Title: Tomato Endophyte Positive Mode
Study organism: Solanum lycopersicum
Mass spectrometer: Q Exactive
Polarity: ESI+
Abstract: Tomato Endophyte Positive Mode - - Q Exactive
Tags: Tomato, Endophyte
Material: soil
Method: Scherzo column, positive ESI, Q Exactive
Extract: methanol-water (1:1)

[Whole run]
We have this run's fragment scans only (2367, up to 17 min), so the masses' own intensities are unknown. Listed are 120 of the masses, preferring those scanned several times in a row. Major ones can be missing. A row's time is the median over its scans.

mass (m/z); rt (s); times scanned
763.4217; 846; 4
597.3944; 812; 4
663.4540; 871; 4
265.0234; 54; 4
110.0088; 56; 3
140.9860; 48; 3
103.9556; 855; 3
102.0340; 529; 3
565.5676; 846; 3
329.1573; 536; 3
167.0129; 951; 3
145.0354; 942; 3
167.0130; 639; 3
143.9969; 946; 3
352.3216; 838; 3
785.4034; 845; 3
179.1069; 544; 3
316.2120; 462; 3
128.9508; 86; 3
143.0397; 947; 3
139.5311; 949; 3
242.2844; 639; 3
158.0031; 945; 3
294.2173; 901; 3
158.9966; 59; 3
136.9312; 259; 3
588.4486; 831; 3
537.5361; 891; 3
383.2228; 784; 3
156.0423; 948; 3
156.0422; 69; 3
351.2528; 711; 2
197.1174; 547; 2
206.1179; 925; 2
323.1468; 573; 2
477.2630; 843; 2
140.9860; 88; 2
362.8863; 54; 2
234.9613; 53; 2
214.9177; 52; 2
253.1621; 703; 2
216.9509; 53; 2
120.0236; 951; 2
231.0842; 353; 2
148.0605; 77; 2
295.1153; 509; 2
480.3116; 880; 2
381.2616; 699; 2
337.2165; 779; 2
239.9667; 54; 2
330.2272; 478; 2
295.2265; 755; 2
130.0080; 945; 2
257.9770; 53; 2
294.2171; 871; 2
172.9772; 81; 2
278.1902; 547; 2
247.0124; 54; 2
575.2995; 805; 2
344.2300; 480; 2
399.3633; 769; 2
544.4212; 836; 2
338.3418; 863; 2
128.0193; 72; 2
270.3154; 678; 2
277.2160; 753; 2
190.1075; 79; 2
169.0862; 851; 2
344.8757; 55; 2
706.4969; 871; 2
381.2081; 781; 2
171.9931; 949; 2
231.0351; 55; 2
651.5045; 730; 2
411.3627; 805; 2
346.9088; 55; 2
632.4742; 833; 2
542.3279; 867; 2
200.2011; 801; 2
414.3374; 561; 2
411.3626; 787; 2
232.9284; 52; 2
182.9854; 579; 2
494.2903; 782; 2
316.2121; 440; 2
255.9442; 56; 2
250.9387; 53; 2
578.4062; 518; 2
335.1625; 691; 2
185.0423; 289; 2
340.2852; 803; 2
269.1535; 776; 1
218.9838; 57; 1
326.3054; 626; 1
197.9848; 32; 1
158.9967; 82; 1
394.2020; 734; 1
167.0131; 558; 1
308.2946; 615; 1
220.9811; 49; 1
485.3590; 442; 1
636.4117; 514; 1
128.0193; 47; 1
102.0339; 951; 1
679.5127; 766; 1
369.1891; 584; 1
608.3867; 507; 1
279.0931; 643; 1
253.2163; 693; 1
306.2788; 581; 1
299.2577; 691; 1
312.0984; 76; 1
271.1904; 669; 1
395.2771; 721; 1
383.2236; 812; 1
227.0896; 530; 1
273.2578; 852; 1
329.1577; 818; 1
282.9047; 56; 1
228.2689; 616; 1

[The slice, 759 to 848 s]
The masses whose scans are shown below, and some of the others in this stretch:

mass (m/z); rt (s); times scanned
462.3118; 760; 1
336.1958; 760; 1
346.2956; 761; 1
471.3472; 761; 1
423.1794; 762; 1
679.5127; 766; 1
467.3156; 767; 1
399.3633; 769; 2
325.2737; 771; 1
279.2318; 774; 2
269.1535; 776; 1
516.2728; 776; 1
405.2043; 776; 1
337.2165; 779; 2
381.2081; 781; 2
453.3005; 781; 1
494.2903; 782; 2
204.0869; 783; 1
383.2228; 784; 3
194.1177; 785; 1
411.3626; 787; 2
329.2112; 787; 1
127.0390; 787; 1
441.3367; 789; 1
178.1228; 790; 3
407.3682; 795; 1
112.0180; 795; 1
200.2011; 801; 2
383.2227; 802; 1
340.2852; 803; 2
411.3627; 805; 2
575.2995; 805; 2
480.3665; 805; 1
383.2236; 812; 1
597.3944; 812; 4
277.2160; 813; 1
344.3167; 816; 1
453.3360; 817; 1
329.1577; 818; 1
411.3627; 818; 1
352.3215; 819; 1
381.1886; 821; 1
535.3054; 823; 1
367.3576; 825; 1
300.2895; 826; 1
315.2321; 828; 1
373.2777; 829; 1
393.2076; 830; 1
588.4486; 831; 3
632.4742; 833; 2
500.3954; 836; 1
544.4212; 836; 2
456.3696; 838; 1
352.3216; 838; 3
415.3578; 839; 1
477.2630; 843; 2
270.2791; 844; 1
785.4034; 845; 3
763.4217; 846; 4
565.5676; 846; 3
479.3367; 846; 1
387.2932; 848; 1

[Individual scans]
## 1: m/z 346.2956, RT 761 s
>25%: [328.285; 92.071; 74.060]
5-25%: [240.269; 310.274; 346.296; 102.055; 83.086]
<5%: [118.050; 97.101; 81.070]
Likely formula C19H39NO4 ([M+H]+, ion C19H40NO4+). Confidence 0.99. Likely class: Fatty Acyls.
Peak assignments: m/z 74.060 C3H8NO+ | m/z 83.086 C6H11+ | m/z 92.071 C3H10NO2+ | m/z 102.055 C4H8NO2+ | m/z 240.269 C16H34N+ | m/z 310.274 C19H36NO2+ | m/z 328.285 C19H38NO3+ | m/z 346.296 precursor
Possible structures for C19H39NO4 [M+H]+ (probability): 16% CCCCCCCCCCCCCCC(O)C(=O)NC(CO)CO (in silico) | 84% none of these

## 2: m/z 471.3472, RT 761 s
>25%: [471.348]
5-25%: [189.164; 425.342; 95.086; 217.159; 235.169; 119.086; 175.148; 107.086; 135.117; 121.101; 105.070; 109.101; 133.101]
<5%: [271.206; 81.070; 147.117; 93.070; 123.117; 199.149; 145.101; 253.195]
Likely enoxolone, CC1(C(=O)O)CCC2(C)CCC3(C)C(=CC(=O)C4C5(C)CCC(O)C(C)(C)C5CCC43C)C2C1 (C30H46O4, [M+H]+). Confidence 0.87. Likely class: Prenol lipids.
Peak assignments: m/z 81.070 C6H9+ | m/z 93.070 C7H9+ | m/z 95.086 C7H11+ | m/z 105.070 C8H9+ | m/z 107.086 C8H11+ | m/z 109.101 C8H13+ | m/z 119.086 C9H11+ | m/z 121.101 C9H13+ | m/z 123.117 C9H15+ | m/z 133.101 C10H13+ | m/z 135.117 C10H15+ | m/z 145.101 C11H13+ | m/z 147.117 C11H15+ | m/z 175.148 C13H19+ | m/z 189.164 C14H21+ | m/z 199.149 C15H19+ | m/z 217.159 C15H21O+ | m/z 235.169 C15H23O2+ | m/z 253.195 C19H25+ | m/z 271.206 C19H27O+ | m/z 425.342 C29H45O2+ | m/z 471.348 precursor
Possible structures for C30H46O4 [M+H]+ (probability): 87% enoxolone, CC1(C(=O)O)CCC2(C)CCC3(C)C(=CC(=O)C4C5(C)CCC(O)C(C)(C)C5CCC43C)C2C1 | 13% none of these

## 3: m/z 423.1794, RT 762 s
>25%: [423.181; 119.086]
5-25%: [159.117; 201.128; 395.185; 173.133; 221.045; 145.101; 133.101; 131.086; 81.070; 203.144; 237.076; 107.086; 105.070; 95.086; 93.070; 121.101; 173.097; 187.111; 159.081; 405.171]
Ion formula probably C25H27O6+. Confidence 0.78.
Peak assignments: m/z 81.070 C6H9+ | m/z 93.070 C7H9+ | m/z 95.086 C7H11+ | m/z 105.070 C8H9+ | m/z 107.086 C8H11+ | m/z 119.086 C9H11+ | m/z 121.101 C9H13+ | m/z 131.086 C10H11+ | m/z 133.101 C10H13+ | m/z 145.101 C11H13+ | m/z 159.081 C11H11O+ | m/z 159.117 C12H15+ | m/z 173.097 C12H13O+ | m/z 173.133 C13H17+ | m/z 187.111 C13H15O+ | m/z 201.128 C14H17O+ | m/z 203.144 C14H19O+ | m/z 221.045 C11H9O5+ | m/z 237.076 C12H13O5+ | m/z 395.185 C24H27O5+ | m/z 405.171 C25H25O5+ | m/z 423.181 precursor

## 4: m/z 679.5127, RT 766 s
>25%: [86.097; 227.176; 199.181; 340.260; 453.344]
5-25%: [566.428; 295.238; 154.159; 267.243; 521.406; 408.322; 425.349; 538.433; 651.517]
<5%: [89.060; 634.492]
Likely formula C36H66N6O6 ([M+H]+, ion C36H67N6O6+). Confidence 0.96. Likely class: Carboxylic acids and derivatives.
Peak assignments: m/z 86.097 C5H12N+ | m/z 154.159 C10H20N+ | m/z 199.181 C11H23N2O+ | m/z 227.176 C12H23N2O2+ | m/z 267.243 C16H31N2O+ | m/z 295.238 C17H31N2O2+ | m/z 340.260 C18H34N3O3+ | m/z 408.322 C23H42N3O3+ | m/z 425.349 C23H45N4O3+ | m/z 453.344 C24H45N4O4+ | m/z 521.406 C29H53N4O4+ | m/z 538.433 C29H56N5O4+ | m/z 566.428 C30H56N5O5+ | m/z 651.517 C35H67N6O5+

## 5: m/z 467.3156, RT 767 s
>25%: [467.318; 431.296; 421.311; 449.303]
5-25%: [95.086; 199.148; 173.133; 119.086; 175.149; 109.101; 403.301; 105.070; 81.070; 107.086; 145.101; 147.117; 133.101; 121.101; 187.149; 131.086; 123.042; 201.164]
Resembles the [M+H-H2O]+ spectrum of Asiatic Acid (CC1CCC2(C(=O)O)CCC3(C)C(=CCC4C5(C)CC(O)C(O)C(C)(CO)C5CCC43C)C2C1C, m/z 471.3469); the precursor differs by -H4. That gives C30H43O4+. Treat the relationship as a lead only.
Peak assignments: m/z 81.070 C6H9+ | m/z 95.086 C7H11+ | m/z 105.070 C8H9+ | m/z 107.086 C8H11+ | m/z 109.101 C8H13+ | m/z 119.086 C9H11+ | m/z 121.101 C9H13+ | m/z 131.086 C10H11+ | m/z 133.101 C10H13+ | m/z 145.101 C11H13+ | m/z 147.117 C11H15+ | m/z 173.133 C13H17+ | m/z 175.149 C13H19+ | m/z 187.149 C14H19+ | m/z 199.148 C15H19+ | m/z 201.164 C15H21+ | m/z 403.301 C29H39O+ | m/z 421.311 C29H41O2+ | m/z 431.296 C30H39O2+ | m/z 449.303 C30H41O3+ | m/z 467.318 precursor

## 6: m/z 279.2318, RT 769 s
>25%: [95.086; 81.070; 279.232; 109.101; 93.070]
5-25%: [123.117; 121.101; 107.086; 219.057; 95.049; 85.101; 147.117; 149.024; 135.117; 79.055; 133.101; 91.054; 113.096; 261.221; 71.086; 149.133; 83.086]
Ion formula C18H31O2+; adduct and structure open. Confidence 1.00. Likely class: Fatty Acyls.
Peak assignments: m/z 71.086 C5H11+ | m/z 79.055 C6H7+ | m/z 81.070 C6H9+ | m/z 83.086 C6H11+ | m/z 85.101 C6H13+ | m/z 91.054 C7H7+ | m/z 93.070 C7H9+ | m/z 95.049 C6H7O+ | m/z 95.086 C7H11+ | m/z 107.086 C8H11+ | m/z 109.101 C8H13+ | m/z 113.096 C7H13O+ | m/z 121.101 C9H13+ | m/z 123.117 C9H15+ | m/z 133.101 C10H13+ | m/z 135.117 C10H15+ | m/z 147.117 C11H15+ | m/z 149.133 C11H17+ | m/z 261.221 C18H29O+ | m/z 279.232 precursor

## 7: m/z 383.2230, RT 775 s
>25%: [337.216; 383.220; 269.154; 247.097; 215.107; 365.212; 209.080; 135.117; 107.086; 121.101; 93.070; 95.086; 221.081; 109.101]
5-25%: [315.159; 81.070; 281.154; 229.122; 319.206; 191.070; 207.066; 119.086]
The ion is best explained as C24H31O4+.
Peak assignments: m/z 81.070 C6H9+ | m/z 93.070 C7H9+ | m/z 95.086 C7H11+ | m/z 107.086 C8H11+ | m/z 109.101 C8H13+ | m/z 119.086 C9H11+ | m/z 121.101 C9H13+ | m/z 135.117 C10H15+ | m/z 191.070 C11H11O3+ | m/z 207.066 C11H11O4+ | m/z 209.080 C11H13O4+ | m/z 215.107 C14H15O2+ | m/z 221.081 C12H13O4+ | m/z 229.122 C15H17O2+ | m/z 247.097 C14H15O4+ | m/z 269.154 C18H21O2+ | m/z 281.154 C19H21O2+ | m/z 315.159 C19H23O4+ | m/z 319.206 C23H27O+ | m/z 337.216 C23H29O2+ | m/z 365.212 C24H29O3+ | m/z 383.220 precursor

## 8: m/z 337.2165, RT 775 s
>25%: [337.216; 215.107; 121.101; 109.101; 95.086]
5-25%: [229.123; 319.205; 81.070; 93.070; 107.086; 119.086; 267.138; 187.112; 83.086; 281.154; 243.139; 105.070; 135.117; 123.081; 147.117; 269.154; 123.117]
Ion formula C23H29O2+; adduct and structure open. Confidence 0.98.
Peak assignments: m/z 81.070 C6H9+ | m/z 83.086 C6H11+ | m/z 93.070 C7H9+ | m/z 95.086 C7H11+ | m/z 105.070 C8H9+ | m/z 107.086 C8H11+ | m/z 109.101 C8H13+ | m/z 119.086 C9H11+ | m/z 121.101 C9H13+ | m/z 123.081 C8H11O+ | m/z 123.117 C9H15+ | m/z 135.117 C10H15+ | m/z 147.117 C11H15+ | m/z 187.112 C13H15O+ | m/z 215.107 C14H15O2+ | m/z 229.123 C15H17O2+ | m/z 243.139 C16H19O2+ | m/z 267.138 C18H19O2+ | m/z 269.154 C18H21O2+ | m/z 281.154 C19H21O2+ | m/z 319.205 C23H27O+ | m/z 337.216 precursor

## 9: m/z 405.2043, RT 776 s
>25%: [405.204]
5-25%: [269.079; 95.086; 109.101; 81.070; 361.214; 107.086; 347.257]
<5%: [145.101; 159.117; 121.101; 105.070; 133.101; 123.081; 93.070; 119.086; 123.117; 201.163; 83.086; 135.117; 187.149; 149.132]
Ion formula C24H30NaO4+; adduct and structure open. Another ion of the same compound would help confirm this. Confidence 0.92.
Peak assignments: m/z 81.070 C6H9+ | m/z 83.086 C6H11+ | m/z 93.070 C7H9+ | m/z 95.086 C7H11+ | m/z 105.070 C8H9+ | m/z 107.086 C8H11+ | m/z 109.101 C8H13+ | m/z 119.086 C9H11+ | m/z 121.101 C9H13+ | m/z 123.081 C8H11O+ | m/z 123.117 C9H15+ | m/z 133.101 C10H13+ | m/z 135.117 C10H15+ | m/z 145.101 C11H13+ | m/z 149.132 C11H17+ | m/z 159.117 C12H15+ | m/z 187.149 C14H19+ | m/z 201.163 C15H21+ | m/z 269.079 C14H14NaO4+ | m/z 361.214 C23H30NaO2+ | m/z 405.204 precursor

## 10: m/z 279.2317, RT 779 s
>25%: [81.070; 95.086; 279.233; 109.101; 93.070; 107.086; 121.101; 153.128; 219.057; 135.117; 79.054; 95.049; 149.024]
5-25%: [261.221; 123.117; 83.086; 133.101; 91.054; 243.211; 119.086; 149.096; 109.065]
Ion formula C18H31O2+; adduct and structure open. Confidence 1.00. Likely class: Fatty Acyls.
Peak assignments: m/z 79.054 C6H7+ | m/z 81.070 C6H9+ | m/z 83.086 C6H11+ | m/z 91.054 C7H7+ | m/z 93.070 C7H9+ | m/z 95.049 C6H7O+ | m/z 95.086 C7H11+ | m/z 107.086 C8H11+ | m/z 109.065 C7H9O+ | m/z 109.101 C8H13+ | m/z 119.086 C9H11+ | m/z 121.101 C9H13+ | m/z 123.117 C9H15+ | m/z 133.101 C10H13+ | m/z 135.117 C10H15+ | m/z 149.096 C10H13O+ | m/z 153.128 C10H17O+ | m/z 243.211 C18H27+ | m/z 261.221 C18H29O+ | m/z 279.233 precursor

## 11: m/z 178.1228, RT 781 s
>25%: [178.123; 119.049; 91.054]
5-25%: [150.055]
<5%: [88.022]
Ion formula C11H16NO+; adduct and structure open. Confidence 1.00.
Peak assignments: m/z 91.054 C7H7+ | m/z 119.049 C8H7O+ | m/z 178.123 precursor
Possible structures for C11H16NO [M]+ (probability): 12% [(E)-2-(4-hydroxyphenyl)ethenyl]-trimethylazanium, C[N+](C)(C)C=Cc1ccc(O)cc1 | 10% trimethyl(phenacyl)azanium, C[N+](C)(C)CC(=O)c1ccccc1 | 6% trimethyl-(4-methylbenzoyl)azanium, Cc1ccc(C(=O)[N+](C)(C)C)cc1 | 5% (2-formylphenyl)methyl-trimethylazanium, C[N+](C)(C)Cc1ccccc1C=O | 67% none of these

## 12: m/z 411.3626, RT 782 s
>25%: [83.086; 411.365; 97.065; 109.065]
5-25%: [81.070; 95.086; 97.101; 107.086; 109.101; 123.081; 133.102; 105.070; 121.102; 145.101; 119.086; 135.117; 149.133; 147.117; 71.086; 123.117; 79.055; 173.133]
Likely formula C29H46O ([M+H]+, ion C29H47O+). Confidence 0.95. Likely class: Steroids and steroid derivatives.
Peak assignments: m/z 71.086 C5H11+ | m/z 79.055 C6H7+ | m/z 81.070 C6H9+ | m/z 83.086 C6H11+ | m/z 95.086 C7H11+ | m/z 97.065 C6H9O+ | m/z 97.101 C7H13+ | m/z 105.070 C8H9+ | m/z 107.086 C8H11+ | m/z 109.065 C7H9O+ | m/z 109.101 C8H13+ | m/z 119.086 C9H11+ | m/z 121.102 C9H13+ | m/z 123.081 C8H11O+ | m/z 123.117 C9H15+ | m/z 133.102 C10H13+ | m/z 135.117 C10H15+ | m/z 145.101 C11H13+ | m/z 147.117 C11H15+ | m/z 149.133 C11H17+ | m/z 173.133 C13H17+ | m/z 411.365 precursor
Possible structures for C29H46O [M+H]+ (probability): 49% Stigmasta-4,22-dien-3-one, CCC(C=CC(C)C1CCC2C3CCC4=CC(=O)CCC4(C)C3CCC12C)C(C)C | 4% C=C(C)C(C)(C)CCC(C)C1CCC2C3CCC4=CC(=O)CCC4(C)C3CCC12C | 4% CCC(=CCC(C)C)C(C)C1CCC2C3CCC4=CC(=O)CCC4(C)C3CCC12C | 43% none of these

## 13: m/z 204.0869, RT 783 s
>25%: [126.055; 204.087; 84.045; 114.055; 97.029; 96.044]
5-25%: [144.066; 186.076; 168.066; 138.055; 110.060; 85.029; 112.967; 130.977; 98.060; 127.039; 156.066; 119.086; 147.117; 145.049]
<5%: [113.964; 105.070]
Ion formula C8H14NO5+; adduct and structure open. Confidence 1.00. Likely class: Organooxygen compounds.
Peak assignments: m/z 84.045 C4H6NO+ | m/z 85.029 C4H5O2+ | m/z 96.044 C5H6NO+ | m/z 97.029 C5H5O2+ | m/z 98.060 C5H8NO+ | m/z 110.060 C6H8NO+ | m/z 114.055 C5H8NO2+ | m/z 126.055 C6H8NO2+ | m/z 127.039 C6H7O3+ | m/z 138.055 C7H8NO2+ | m/z 144.066 C6H10NO3+ | m/z 145.049 C6H9O4+ | m/z 156.066 C7H10NO3+ | m/z 168.066 C8H10NO3+ | m/z 186.076 C8H12NO4+ | m/z 204.087 precursor

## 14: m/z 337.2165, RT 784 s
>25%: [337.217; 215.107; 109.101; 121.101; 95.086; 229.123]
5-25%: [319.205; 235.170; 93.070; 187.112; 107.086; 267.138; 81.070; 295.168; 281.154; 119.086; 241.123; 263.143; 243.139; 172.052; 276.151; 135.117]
Ion formula C23H29O2+; adduct and structure open. Confidence 0.98.
Peak assignments: m/z 81.070 C6H9+ | m/z 93.070 C7H9+ | m/z 95.086 C7H11+ | m/z 107.086 C8H11+ | m/z 109.101 C8H13+ | m/z 119.086 C9H11+ | m/z 121.101 C9H13+ | m/z 135.117 C10H15+ | m/z 187.112 C13H15O+ | m/z 215.107 C14H15O2+ | m/z 229.123 C15H17O2+ | m/z 235.170 C15H23O2+ | m/z 241.123 C16H17O2+ | m/z 243.139 C16H19O2+ | m/z 263.143 C19H19O+ | m/z 267.138 C18H19O2+ | m/z 281.154 C19H21O2+ | m/z 295.168 C20H23O2+ | m/z 319.205 C23H27O+ | m/z 337.217 precursor

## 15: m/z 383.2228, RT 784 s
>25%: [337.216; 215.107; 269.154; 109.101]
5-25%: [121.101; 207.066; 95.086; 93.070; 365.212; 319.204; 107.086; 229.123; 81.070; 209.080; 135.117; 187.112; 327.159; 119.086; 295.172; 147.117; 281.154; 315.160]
Level 4: C24H31O4+.
Peak assignments: m/z 81.070 C6H9+ | m/z 93.070 C7H9+ | m/z 95.086 C7H11+ | m/z 107.086 C8H11+ | m/z 109.101 C8H13+ | m/z 119.086 C9H11+ | m/z 121.101 C9H13+ | m/z 135.117 C10H15+ | m/z 147.117 C11H15+ | m/z 187.112 C13H15O+ | m/z 207.066 C11H11O4+ | m/z 209.080 C11H13O4+ | m/z 215.107 C14H15O2+ | m/z 229.123 C15H17O2+ | m/z 269.154 C18H21O2+ | m/z 281.154 C19H21O2+ | m/z 315.160 C19H23O4+ | m/z 319.204 C23H27O+ | m/z 327.159 C20H23O4+ | m/z 337.216 C23H29O2+ | m/z 365.212 C24H29O3+

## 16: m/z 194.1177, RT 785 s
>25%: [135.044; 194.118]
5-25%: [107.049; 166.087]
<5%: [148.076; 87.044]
Ion formula C11H16NO2+; adduct and structure open. Confidence 1.00.
Peak assignments: m/z 107.049 C7H7O+ | m/z 135.044 C8H7O2+ | m/z 148.076 C9H10NO+ | m/z 166.087 C9H12NO2+ | m/z 194.118 precursor

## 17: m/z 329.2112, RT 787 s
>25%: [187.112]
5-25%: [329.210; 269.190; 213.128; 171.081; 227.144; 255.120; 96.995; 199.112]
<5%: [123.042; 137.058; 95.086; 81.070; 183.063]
Likely formula C21H28O3 ([M+H]+, ion C21H29O3+). Confidence 0.93. Likely class: Prenol lipids.
Peak assignments: m/z 171.081 C12H11O+ | m/z 187.112 C13H15O+ | m/z 199.112 C14H15O+ | m/z 213.128 C15H17O+ | m/z 227.144 C16H19O+ | m/z 269.190 C19H25O+ | m/z 329.210 precursor
Possible structures for C21H28O3 [M+H]+ (probability): 36% methyl 7-oxodehydroabietate, COC(=O)C1(C)CCCC2(C)c3ccc(C(C)C)cc3C(=O)CC12 | 6% COC(=O)C1(C)CCCC2(C)c3cc(O)c(C(C)C)cc3C=CC12 | 5% C=C(C)c1cc(O)cc2c1CCC1C(C)(C(=O)OC)CCCC21C | 53% none of these

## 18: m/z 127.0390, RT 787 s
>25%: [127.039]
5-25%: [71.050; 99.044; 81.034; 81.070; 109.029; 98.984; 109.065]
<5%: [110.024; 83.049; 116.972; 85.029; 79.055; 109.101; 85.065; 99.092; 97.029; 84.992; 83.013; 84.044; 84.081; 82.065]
Ion formula C6H7O3+; adduct and structure open. Confidence 1.00.
Peak assignments: m/z 71.050 C4H7O+ | m/z 81.034 C5H5O+ | m/z 83.013 C4H3O2+ | m/z 83.049 C5H7O+ | m/z 84.992 C3HO3+ | m/z 85.029 C4H5O2+ | m/z 97.029 C5H5O2+ | m/z 99.044 C5H7O2+ | m/z 109.029 C6H5O2+ | m/z 127.039 precursor

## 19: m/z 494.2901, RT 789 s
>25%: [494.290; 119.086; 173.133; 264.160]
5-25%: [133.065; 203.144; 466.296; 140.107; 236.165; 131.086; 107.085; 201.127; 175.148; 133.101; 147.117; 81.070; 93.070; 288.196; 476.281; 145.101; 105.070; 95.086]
Ion formula C30H40NO5+; adduct and structure open. Confidence 0.98.
Peak assignments: m/z 81.070 C6H9+ | m/z 93.070 C7H9+ | m/z 95.086 C7H11+ | m/z 105.070 C8H9+ | m/z 107.085 C8H11+ | m/z 119.086 C9H11+ | m/z 131.086 C10H11+ | m/z 133.065 C9H9O+ | m/z 133.101 C10H13+ | m/z 140.107 C8H14NO+ | m/z 145.101 C11H13+ | m/z 147.117 C11H15+ | m/z 173.133 C13H17+ | m/z 175.148 C13H19+ | m/z 201.127 C14H17O+ | m/z 203.144 C14H19O+ | m/z 236.165 C14H22NO2+ | m/z 264.160 C15H22NO3+ | m/z 288.196 C18H26NO2+ | m/z 466.296 C29H40NO4+ | m/z 476.281 C30H38NO4+ | m/z 494.290 precursor

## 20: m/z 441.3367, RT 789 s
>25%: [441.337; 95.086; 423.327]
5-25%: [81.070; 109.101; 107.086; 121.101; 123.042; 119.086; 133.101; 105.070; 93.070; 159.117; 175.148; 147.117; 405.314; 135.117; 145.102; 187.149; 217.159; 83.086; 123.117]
Ion formula C29H45O3+; adduct and structure open. Confidence 1.00.
Peak assignments: m/z 81.070 C6H9+ | m/z 83.086 C6H11+ | m/z 93.070 C7H9+ | m/z 95.086 C7H11+ | m/z 105.070 C8H9+ | m/z 107.086 C8H11+ | m/z 109.101 C8H13+ | m/z 119.086 C9H11+ | m/z 121.101 C9H13+ | m/z 123.117 C9H15+ | m/z 133.101 C10H13+ | m/z 135.117 C10H15+ | m/z 145.102 C11H13+ | m/z 147.117 C11H15+ | m/z 159.117 C12H15+ | m/z 175.148 C13H19+ | m/z 187.149 C14H19+ | m/z 217.159 C15H21O+ | m/z 405.314 C29H41O+ | m/z 423.327 C29H43O2+ | m/z 441.337 precursor

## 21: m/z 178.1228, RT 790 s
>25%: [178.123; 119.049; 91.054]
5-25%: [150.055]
Ion formula C11H16NO+; adduct and structure open. Confidence 1.00.
Peak assignments: m/z 91.054 C7H7+ | m/z 119.049 C8H7O+ | m/z 178.123 precursor
Possible structures for C11H16NO [M]+ (probability): 12% [(E)-2-(4-hydroxyphenyl)ethenyl]-trimethylazanium, C[N+](C)(C)C=Cc1ccc(O)cc1 | 10% trimethyl(phenacyl)azanium, C[N+](C)(C)CC(=O)c1ccccc1 | 6% trimethyl-(4-methylbenzoyl)azanium, Cc1ccc(C(=O)[N+](C)(C)C)cc1 | 5% (2-formylphenyl)methyl-trimethylazanium, C[N+](C)(C)Cc1ccccc1C=O | 67% none of these

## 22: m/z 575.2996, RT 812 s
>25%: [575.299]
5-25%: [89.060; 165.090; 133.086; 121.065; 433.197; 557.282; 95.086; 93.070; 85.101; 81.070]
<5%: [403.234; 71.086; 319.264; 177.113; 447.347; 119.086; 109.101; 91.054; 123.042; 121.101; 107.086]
By mass alone: 121.101 C9H13+, 121.065 C8H9O+, 119.086 C9H11+, 109.101 C8H13+, 107.086 C8H11+, 95.086 C7H11+, 93.070 C7H9+, 91.054 C7H7+, 89.060 C4H9O2+, 85.101 C6H13+, 81.070 C6H9+, 71.086 C5H11+. No formula scored well. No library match.

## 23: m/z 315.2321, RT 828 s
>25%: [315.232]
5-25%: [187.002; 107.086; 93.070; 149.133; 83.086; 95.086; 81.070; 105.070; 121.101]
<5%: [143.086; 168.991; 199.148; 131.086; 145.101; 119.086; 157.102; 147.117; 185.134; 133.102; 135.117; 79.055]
Ion formula C21H31O2+; adduct and structure open. Confidence 0.99.
Peak assignments: m/z 79.055 C6H7+ | m/z 81.070 C6H9+ | m/z 83.086 C6H11+ | m/z 93.070 C7H9+ | m/z 95.086 C7H11+ | m/z 105.070 C8H9+ | m/z 107.086 C8H11+ | m/z 119.086 C9H11+ | m/z 121.101 C9H13+ | m/z 131.086 C10H11+ | m/z 133.102 C10H13+ | m/z 135.117 C10H15+ | m/z 143.086 C11H11+ | m/z 145.101 C11H13+ | m/z 147.117 C11H15+ | m/z 149.133 C11H17+ | m/z 157.102 C12H13+ | m/z 185.134 C14H17+ | m/z 199.148 C15H19+ | m/z 315.232 precursor

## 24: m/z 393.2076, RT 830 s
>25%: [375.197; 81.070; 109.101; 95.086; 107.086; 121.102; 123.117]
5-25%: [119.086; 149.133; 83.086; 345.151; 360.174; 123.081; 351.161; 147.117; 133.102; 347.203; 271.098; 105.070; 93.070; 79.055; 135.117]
Ion formula probably C25H29O4+. Another ion of the same compound would help confirm this. Confidence 0.80.
Peak assignments: m/z 79.055 C6H7+ | m/z 81.070 C6H9+ | m/z 83.086 C6H11+ | m/z 93.070 C7H9+ | m/z 95.086 C7H11+ | m/z 105.070 C8H9+ | m/z 107.086 C8H11+ | m/z 109.101 C8H13+ | m/z 119.086 C9H11+ | m/z 121.102 C9H13+ | m/z 123.081 C8H11O+ | m/z 123.117 C9H15+ | m/z 133.102 C10H13+ | m/z 135.117 C10H15+ | m/z 147.117 C11H15+ | m/z 149.133 C11H17+ | m/z 271.098 C16H15O4+ | m/z 345.151 C23H21O3+ | m/z 351.161 C22H23O4+ | m/z 360.174 C24H24O3+• | m/z 375.197 C25H27O3+

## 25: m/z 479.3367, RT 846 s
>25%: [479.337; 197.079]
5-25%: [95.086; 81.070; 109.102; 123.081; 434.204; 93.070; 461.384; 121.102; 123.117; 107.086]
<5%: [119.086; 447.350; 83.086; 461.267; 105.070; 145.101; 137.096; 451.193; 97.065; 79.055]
Ion formula probably C28H47O6+. Another ion of the same compound would help confirm this. Confidence 0.57.
Peak assignments: m/z 79.055 C6H7+ | m/z 81.070 C6H9+ | m/z 83.086 C6H11+ | m/z 93.070 C7H9+ | m/z 95.086 C7H11+ | m/z 97.065 C6H9O+ | m/z 105.070 C8H9+ | m/z 107.086 C8H11+ | m/z 109.102 C8H13+ | m/z 119.086 C9H11+ | m/z 121.102 C9H13+ | m/z 123.081 C8H11O+ | m/z 123.117 C9H15+ | m/z 137.096 C9H13O+ | m/z 145.101 C11H13+ | m/z 479.337 precursor

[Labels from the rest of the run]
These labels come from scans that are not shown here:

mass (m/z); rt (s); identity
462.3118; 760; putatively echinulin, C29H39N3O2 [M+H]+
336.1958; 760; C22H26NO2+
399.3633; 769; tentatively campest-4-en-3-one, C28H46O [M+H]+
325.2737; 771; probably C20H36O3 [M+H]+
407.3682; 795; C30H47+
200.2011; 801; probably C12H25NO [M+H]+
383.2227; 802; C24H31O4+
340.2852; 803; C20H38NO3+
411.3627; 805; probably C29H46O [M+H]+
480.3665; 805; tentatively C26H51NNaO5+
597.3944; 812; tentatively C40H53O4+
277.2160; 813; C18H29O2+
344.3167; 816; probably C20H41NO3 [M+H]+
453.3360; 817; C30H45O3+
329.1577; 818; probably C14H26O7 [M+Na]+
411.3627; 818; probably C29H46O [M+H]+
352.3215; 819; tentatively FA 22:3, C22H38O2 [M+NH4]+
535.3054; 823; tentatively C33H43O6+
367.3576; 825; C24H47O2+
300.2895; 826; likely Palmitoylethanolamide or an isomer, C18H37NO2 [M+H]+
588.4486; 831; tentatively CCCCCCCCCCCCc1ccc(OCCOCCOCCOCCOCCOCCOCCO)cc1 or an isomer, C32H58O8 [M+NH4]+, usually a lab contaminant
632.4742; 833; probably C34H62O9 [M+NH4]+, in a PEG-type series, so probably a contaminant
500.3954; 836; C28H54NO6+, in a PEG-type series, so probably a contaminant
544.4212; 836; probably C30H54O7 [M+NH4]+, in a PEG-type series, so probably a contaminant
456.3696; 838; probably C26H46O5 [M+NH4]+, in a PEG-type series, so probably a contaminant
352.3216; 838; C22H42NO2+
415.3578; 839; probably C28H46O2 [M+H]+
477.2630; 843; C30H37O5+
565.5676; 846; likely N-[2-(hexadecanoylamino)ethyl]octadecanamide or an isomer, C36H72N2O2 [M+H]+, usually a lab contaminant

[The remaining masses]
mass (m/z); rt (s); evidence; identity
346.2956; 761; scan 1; probably C19H39NO4 [M+H]+
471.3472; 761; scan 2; likely enoxolone, C30H46O4 [M+H]+
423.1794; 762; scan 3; tentatively C25H27O6+
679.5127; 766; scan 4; probably C36H66N6O6 [M+H]+
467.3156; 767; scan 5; C30H43O4+
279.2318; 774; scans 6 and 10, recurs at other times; C18H31O2+ (perhaps background, or a peak's tail)
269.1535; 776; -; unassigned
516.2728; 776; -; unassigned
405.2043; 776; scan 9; probably C24H30NaO4+
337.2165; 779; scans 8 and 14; C23H29O2+
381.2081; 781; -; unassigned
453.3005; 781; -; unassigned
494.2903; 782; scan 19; C30H40NO5+
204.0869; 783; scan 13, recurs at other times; C8H14NO5+ (perhaps background, or a peak's tail)
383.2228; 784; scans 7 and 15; C24H31O4+
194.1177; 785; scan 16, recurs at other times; C11H16NO2+ (perhaps background, or a peak's tail)
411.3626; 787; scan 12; probably C29H46O [M+H]+
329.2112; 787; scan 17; probably C21H28O3 [M+H]+
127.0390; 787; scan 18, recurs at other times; C6H7O3+ (perhaps background, or a peak's tail)
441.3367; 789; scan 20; C29H45O3+
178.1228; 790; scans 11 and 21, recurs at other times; C11H16NO+ (perhaps background, or a peak's tail)
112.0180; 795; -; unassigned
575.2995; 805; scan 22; unassigned
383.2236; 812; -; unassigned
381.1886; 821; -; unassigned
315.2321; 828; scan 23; C21H31O2+
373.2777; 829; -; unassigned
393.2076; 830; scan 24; tentatively C25H29O4+
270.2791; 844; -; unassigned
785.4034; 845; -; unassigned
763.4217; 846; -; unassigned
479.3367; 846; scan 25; tentatively C28H47O6+
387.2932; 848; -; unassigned